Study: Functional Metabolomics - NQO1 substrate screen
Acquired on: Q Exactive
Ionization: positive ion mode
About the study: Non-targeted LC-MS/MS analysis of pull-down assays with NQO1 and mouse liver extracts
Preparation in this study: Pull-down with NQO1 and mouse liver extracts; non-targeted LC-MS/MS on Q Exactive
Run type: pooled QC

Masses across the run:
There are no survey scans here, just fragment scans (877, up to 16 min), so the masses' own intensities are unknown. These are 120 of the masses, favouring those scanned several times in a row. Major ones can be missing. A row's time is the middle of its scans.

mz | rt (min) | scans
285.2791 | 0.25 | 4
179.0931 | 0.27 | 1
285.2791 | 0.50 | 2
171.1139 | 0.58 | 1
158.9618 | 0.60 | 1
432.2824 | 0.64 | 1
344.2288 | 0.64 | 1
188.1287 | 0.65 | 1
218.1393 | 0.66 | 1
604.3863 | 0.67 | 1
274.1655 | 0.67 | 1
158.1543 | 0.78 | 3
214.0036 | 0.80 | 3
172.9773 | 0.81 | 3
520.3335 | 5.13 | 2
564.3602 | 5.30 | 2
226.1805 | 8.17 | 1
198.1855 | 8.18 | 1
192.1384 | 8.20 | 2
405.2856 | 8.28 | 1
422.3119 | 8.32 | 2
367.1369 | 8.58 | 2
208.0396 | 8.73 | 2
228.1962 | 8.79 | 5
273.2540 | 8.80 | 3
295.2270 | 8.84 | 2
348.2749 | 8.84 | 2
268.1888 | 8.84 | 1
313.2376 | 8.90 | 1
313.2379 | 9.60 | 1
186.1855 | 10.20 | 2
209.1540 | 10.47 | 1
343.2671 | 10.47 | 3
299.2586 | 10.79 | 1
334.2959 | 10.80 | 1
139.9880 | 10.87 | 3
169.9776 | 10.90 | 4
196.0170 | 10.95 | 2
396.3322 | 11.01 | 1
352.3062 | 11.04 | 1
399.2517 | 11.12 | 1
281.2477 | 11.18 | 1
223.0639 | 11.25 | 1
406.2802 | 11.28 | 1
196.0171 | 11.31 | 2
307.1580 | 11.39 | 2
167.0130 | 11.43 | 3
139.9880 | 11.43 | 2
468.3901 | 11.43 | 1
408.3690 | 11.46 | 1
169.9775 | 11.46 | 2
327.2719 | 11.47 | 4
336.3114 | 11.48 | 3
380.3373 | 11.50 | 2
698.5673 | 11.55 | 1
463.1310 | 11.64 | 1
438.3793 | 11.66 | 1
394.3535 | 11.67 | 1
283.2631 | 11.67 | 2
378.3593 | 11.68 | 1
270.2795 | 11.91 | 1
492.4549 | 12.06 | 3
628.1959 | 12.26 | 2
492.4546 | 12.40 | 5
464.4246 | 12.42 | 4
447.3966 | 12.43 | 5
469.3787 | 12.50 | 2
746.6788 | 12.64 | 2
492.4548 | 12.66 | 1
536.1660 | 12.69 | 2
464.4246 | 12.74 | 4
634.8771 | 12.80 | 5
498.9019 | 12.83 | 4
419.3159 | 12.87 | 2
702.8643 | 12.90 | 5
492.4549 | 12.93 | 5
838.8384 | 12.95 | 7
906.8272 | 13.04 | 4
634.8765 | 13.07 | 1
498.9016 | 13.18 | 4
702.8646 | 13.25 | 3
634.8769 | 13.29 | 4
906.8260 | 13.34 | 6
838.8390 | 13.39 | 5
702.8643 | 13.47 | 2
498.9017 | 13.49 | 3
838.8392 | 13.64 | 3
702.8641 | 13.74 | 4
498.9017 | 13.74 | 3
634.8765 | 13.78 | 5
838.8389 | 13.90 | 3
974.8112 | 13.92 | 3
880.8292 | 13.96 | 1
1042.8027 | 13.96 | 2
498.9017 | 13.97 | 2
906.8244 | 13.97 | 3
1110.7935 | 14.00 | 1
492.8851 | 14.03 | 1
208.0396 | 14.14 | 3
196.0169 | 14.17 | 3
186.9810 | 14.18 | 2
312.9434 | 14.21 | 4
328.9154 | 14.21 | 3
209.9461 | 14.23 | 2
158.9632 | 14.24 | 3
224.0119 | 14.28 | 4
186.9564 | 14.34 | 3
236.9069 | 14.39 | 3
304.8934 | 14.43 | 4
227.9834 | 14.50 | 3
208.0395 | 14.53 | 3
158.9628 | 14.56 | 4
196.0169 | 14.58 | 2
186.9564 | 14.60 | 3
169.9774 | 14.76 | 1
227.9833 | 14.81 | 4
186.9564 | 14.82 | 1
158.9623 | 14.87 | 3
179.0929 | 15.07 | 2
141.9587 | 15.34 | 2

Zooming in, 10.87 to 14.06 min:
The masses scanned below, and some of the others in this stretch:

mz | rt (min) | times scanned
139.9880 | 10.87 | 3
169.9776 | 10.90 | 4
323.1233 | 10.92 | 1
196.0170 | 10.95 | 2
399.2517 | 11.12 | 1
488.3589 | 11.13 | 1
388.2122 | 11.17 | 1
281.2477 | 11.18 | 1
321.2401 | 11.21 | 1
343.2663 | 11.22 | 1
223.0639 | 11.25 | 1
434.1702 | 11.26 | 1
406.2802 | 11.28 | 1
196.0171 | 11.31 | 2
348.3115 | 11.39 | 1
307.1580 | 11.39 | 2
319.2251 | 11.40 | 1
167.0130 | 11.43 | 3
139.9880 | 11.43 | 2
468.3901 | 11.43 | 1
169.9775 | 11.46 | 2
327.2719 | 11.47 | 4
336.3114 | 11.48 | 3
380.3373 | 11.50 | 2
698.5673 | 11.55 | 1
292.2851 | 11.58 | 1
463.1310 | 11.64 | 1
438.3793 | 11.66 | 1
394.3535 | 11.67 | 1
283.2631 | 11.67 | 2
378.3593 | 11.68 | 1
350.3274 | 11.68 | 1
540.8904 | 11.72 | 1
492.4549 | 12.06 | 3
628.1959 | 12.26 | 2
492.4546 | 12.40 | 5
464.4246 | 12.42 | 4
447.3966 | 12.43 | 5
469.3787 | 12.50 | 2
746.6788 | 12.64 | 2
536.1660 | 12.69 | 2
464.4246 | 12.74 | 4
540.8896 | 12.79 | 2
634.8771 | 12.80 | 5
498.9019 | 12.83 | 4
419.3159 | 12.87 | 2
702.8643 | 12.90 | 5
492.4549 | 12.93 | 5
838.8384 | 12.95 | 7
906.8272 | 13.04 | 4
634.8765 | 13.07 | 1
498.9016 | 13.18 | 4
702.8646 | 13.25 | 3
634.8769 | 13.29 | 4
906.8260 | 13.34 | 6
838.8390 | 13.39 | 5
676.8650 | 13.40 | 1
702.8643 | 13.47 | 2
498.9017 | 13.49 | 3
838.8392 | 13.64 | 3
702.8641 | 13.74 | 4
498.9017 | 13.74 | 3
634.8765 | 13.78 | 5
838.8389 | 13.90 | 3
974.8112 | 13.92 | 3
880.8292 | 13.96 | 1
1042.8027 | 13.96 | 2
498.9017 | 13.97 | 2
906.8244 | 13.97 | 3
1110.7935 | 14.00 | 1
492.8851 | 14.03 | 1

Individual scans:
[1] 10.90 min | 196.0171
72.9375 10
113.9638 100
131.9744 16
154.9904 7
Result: Reads as inorganic or metal-containing ion.

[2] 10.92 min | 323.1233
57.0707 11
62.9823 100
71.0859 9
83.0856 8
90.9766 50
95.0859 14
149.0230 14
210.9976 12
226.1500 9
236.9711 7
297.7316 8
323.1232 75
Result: Not annotated.

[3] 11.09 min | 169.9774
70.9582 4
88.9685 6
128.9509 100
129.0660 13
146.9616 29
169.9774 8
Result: Reads as inorganic or metal-containing ion.

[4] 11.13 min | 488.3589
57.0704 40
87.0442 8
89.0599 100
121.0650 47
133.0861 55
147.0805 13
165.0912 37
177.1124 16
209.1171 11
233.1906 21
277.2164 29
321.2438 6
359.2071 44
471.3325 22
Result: Likely CC(C)(C)CC(C)(C)c1ccc(OCCOCCOCCOCCOCCOCCO)cc1 (C26H46O7, [M+NH4]+). Class: Benzene and substituted derivatives.
Peak formulas, by exact mass:
471.3325 C26H47O7+
359.2071 C18H31O7+
233.1906 C16H25O+
209.1171 C12H17O3+
165.0912 C10H13O2+
147.0805 C10H11O+
121.0650 C8H9O+
87.0442 C4H7O2+
57.0704 C4H9+
Possible structures for C26H46O7 [M+NH4]+ (probability):
CC(C)(C)CC(C)(C)c1ccc(OCCOCCOCCOCCOCCOCCO)cc1 (0.78)
none of these (0.22)

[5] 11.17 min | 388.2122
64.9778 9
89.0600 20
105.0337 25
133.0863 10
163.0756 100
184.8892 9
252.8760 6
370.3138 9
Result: Best ion formula, uncertain: C22H30NO5+.
Peak formulas, by exact mass:
163.0756 C10H11O2+
105.0337 C7H5O+

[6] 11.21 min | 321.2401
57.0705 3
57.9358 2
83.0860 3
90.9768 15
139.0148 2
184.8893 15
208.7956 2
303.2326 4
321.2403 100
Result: Unassigned.

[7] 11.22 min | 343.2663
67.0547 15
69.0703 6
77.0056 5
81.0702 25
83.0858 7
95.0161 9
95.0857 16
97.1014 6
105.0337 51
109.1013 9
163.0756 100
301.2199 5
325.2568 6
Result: Formula candidates: C20H39O2S+, score 0.51. The first would be C20H38O2S as [M+H]+. Under C20H39O2S+: peaks explained: 325.2568 C20H37OS+, 301.2199 C17H33O2S+, 109.1013 C8H13+, 97.1014 C7H13+, 95.0857 C7H11+, 95.0161 C2H7O2S+, 83.0858 C6H11+, 81.0702 C6H9+, 77.0056 C2H5OS+, 69.0703 C5H9+, 67.0547 C5H7+.

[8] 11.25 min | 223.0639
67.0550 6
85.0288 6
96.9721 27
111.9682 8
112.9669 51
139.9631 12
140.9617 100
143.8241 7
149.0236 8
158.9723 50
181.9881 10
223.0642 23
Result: Unassigned.

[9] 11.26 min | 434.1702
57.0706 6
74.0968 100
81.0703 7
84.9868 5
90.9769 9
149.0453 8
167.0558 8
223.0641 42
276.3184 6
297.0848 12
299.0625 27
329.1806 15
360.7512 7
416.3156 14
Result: Reads as siloxane background ion.

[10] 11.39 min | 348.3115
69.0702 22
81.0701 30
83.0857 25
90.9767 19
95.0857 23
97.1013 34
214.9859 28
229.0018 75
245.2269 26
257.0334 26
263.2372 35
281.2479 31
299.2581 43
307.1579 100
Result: C19H42NO4+; most likely C19H38O4 as [M+NH4]+. No structure assigned. Class: Fatty Acyls.
Peak formulas, by exact mass:
299.2581 C18H35O3+
281.2479 C18H33O2+
263.2372 C18H31O+
245.2269 C18H29+
97.1013 C7H13+
95.0857 C7H11+
83.0857 C6H11+
81.0701 C6H9+
69.0702 C5H9+
Possible structures for C19H38O4 [M+NH4]+ (probability):
10-hydroxy-9-methoxyoctadecanoic acid, CCCCCCCCC(O)C(CCCCCCCC(=O)O)OC (0.10)
9-hydroxy-10-methoxyoctadecanoic acid, CCCCCCCCC(OC)C(O)CCCCCCCC(=O)O (0.06)
none of these (0.84)

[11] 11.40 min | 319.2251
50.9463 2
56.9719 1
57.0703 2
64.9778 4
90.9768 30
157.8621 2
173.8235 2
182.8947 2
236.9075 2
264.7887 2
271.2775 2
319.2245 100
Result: Ion formula C18H32NaO3+; adduct and structure open. This ion alone may not settle the call.

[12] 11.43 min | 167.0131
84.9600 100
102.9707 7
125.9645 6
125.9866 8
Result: Reads as inorganic or metal-containing ion.

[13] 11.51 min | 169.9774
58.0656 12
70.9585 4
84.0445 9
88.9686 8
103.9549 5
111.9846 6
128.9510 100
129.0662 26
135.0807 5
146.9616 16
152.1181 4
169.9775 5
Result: Reads as inorganic or metal-containing ion.

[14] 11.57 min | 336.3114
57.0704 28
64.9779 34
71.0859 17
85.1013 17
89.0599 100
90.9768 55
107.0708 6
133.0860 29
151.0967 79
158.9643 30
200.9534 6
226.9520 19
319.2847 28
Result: Likely Triethylene Glycol Monododecyl Ether, CCCCCCCCCCCCOCCOCCOCCO or a close isomer (C18H38O4, [M+NH4]+).
Peak formulas, by exact mass:
319.2847 C18H39O4+
151.0967 C6H15O4+
107.0708 C4H11O3+
85.1013 C6H13+
71.0859 C5H11+
57.0704 C4H9+

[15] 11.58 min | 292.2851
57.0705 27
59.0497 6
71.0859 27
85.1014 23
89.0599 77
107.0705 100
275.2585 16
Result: Tentatively 2-(2-dodecoxyethoxy)ethanol, CCCCCCCCCCCCOCCOCCO or a related isomer (C16H34O3, [M+NH4]+).
Peak formulas, by exact mass:
275.2585 C16H35O3+
107.0705 C4H11O3+
85.1014 C6H13+
71.0859 C5H11+
59.0497 C3H7O+
57.0705 C4H9+

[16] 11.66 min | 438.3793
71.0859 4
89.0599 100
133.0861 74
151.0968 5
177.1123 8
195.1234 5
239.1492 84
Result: C23H52NO6+; most likely C23H48O6 as [M+NH4]+. No structure assigned. Class: Organooxygen compounds.
Peak formulas, by exact mass:
239.1492 C10H23O6+
195.1234 C8H19O5+
151.0968 C6H15O4+
71.0859 C5H11+
Possible structures for C23H48O6 [M+NH4]+ (probability):
2-[2-[2-[2-(2-tridecoxyethoxy)ethoxy]ethoxy]ethoxy]ethanol, CCCCCCCCCCCCCOCCOCCOCCOCCOCCO (0.20)
CCCCCCCCCCCC(C)OCCOCCOCCOCCOCCO (in silico) (0.11)
none of these (0.69)

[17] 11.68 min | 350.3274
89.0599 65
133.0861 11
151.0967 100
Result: Tentatively 2-[2-(2-tridecoxyethoxy)ethoxy]ethanol, CCCCCCCCCCCCCOCCOCCOCCO or a related isomer (C19H40O4, [M+NH4]+).
Peak formulas, by exact mass:
151.0967 C6H15O4+

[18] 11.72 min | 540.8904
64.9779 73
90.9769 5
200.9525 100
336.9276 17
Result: Reads as inorganic or metal-containing ion.

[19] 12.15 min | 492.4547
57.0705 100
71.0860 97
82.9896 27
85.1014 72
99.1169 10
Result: Formula candidates: C35H58N+, score 0.21; C30H58N3O2+, score 0.18.

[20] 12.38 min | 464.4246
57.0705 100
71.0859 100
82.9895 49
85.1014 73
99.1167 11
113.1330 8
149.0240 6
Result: Best ion formula, uncertain: C26H59NO3P+. This ion alone may not settle the call.
Peak formulas, by exact mass:
113.1330 C8H17+
99.1167 C7H15+
85.1014 C6H13+
82.9895 H4O3P+
71.0859 C5H11+
57.0705 C4H9+

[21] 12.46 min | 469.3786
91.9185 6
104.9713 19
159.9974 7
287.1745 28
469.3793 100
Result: C26H55NaO3P+; most likely C26H55O3P as [M+Na]+. No structure assigned. This ion alone may not settle the call.
Peak formulas, by exact mass:
469.3793 C26H55NaO3P+ (precursor)
287.1745 C13H29NaO3P+
104.9713 H3NaO3P+

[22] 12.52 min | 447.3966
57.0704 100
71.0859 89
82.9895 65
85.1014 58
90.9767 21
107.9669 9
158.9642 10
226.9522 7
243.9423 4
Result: Comes out with scan 21, and together they fit one molecule, C26H55O3P, as [M+Na]+ there and [M+H]+ here. The ion is then C26H56O3P+.
Peak formulas, by exact mass:
85.1014 C6H13+
82.9895 H4O3P+
71.0859 C5H11+
57.0704 C4H9+

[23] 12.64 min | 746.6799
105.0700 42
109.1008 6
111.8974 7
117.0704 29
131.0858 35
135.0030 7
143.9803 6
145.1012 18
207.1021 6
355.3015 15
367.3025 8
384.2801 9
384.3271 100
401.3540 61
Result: Formula candidates: C44H93NO5P+, score 0.13.

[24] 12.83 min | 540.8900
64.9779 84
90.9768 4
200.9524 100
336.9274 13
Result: Reads as inorganic or metal-containing ion.

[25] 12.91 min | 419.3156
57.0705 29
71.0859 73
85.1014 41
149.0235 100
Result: Formula candidates: C26H43O4+, score 0.85. The first would be C26H42O4 as [M+H]+. Under C26H43O4+: assigned ions: 149.0235 C8H5O3+, 85.1014 C6H13+, 71.0859 C5H11+, 57.0705 C4H9+. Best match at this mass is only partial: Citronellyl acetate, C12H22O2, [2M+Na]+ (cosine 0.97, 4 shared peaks).

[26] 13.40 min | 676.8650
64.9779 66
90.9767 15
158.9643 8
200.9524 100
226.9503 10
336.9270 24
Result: Reads as inorganic or metal-containing ion.

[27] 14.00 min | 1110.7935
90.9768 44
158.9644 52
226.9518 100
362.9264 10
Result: Reads as salt cluster ion.

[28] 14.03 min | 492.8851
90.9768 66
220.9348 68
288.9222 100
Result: Reads as inorganic or metal-containing ion.

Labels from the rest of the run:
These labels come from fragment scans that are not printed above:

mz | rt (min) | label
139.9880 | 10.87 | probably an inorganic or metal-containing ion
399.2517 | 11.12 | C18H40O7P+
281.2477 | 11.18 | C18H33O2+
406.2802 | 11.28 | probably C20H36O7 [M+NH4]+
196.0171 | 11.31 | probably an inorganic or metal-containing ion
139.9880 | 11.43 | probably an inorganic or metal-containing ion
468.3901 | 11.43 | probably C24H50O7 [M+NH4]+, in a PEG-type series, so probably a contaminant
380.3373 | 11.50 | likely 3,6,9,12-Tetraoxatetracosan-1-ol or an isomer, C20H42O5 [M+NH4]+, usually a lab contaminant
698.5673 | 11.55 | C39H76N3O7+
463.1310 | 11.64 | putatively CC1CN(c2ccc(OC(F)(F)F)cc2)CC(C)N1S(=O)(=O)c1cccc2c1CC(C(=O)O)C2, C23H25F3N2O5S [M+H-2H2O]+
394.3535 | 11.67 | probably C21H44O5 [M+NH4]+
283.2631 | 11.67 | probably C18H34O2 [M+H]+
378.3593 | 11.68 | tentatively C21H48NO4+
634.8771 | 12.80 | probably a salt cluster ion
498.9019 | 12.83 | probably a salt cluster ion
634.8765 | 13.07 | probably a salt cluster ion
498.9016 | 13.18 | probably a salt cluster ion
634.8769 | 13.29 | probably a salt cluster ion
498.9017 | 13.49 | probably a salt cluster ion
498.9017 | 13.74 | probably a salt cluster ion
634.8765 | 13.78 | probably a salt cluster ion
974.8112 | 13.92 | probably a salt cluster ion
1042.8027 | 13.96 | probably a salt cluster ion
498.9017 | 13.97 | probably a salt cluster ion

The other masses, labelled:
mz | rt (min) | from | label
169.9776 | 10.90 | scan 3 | probably an inorganic or metal-containing ion
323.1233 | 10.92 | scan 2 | unlabelled
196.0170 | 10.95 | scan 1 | probably an inorganic or metal-containing ion
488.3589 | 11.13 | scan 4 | likely CC(C)(C)CC(C)(C)c1ccc(OCCOCCOCCOCCOCCOCCO)cc1, C26H46O7 [M+NH4]+, usually a lab contaminant
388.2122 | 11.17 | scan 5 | tentatively C22H30NO5+
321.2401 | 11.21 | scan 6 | unlabelled
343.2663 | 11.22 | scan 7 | unlabelled
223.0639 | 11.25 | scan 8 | unlabelled
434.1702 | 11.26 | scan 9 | probably a siloxane background ion
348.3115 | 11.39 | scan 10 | probably C19H38O4 [M+NH4]+
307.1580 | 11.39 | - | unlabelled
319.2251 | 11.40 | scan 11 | probably C18H32NaO3+
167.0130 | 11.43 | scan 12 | probably an inorganic or metal-containing ion
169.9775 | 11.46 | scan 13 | probably an inorganic or metal-containing ion
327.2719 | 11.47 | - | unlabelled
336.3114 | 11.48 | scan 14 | likely Triethylene Glycol Monododecyl Ether or an isomer, C18H38O4 [M+NH4]+, usually a lab contaminant
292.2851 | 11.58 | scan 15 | tentatively 2-(2-dodecoxyethoxy)ethanol or an isomer, C16H34O3 [M+NH4]+, usually a lab contaminant
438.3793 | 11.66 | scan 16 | probably C23H48O6 [M+NH4]+
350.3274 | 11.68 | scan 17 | tentatively 2-[2-(2-tridecoxyethoxy)ethoxy]ethanol or an isomer, C19H40O4 [M+NH4]+, usually a lab contaminant
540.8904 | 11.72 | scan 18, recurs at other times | probably an inorganic or metal-containing ion (perhaps background, or a peak's tail)
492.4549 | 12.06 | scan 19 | unlabelled
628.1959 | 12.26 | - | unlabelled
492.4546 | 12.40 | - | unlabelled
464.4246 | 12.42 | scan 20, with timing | probably [M+NH4]+ of the molecule that gives 447.3966 (C26H55O3P)
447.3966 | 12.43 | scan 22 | probably C26H55O3P [M+H]+
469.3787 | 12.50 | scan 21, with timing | probably [M+Na]+ of the molecule that gives 447.3966 (C26H55O3P)
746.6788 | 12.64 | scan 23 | unlabelled
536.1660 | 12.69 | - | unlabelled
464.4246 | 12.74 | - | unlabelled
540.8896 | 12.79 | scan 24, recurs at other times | probably an inorganic or metal-containing ion (perhaps background, or a peak's tail)
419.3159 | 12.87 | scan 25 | unlabelled
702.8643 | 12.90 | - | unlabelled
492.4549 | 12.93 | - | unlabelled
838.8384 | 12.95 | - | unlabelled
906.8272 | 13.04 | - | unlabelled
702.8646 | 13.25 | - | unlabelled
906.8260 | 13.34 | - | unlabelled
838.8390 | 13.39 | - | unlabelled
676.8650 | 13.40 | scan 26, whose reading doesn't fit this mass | unlabelled
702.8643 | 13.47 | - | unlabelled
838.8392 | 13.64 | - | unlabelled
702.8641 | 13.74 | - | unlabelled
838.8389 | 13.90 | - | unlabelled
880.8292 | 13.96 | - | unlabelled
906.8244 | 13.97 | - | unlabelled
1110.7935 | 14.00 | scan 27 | probably a salt cluster ion
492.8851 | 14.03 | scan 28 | probably an inorganic or metal-containing ion

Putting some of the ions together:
- At 12.43 min, 3 masses probably come from one molecule, C26H55O3P: 447.3966 [M+H]+, 469.3787 [M+Na]+ and 464.4246 [M+NH4]+.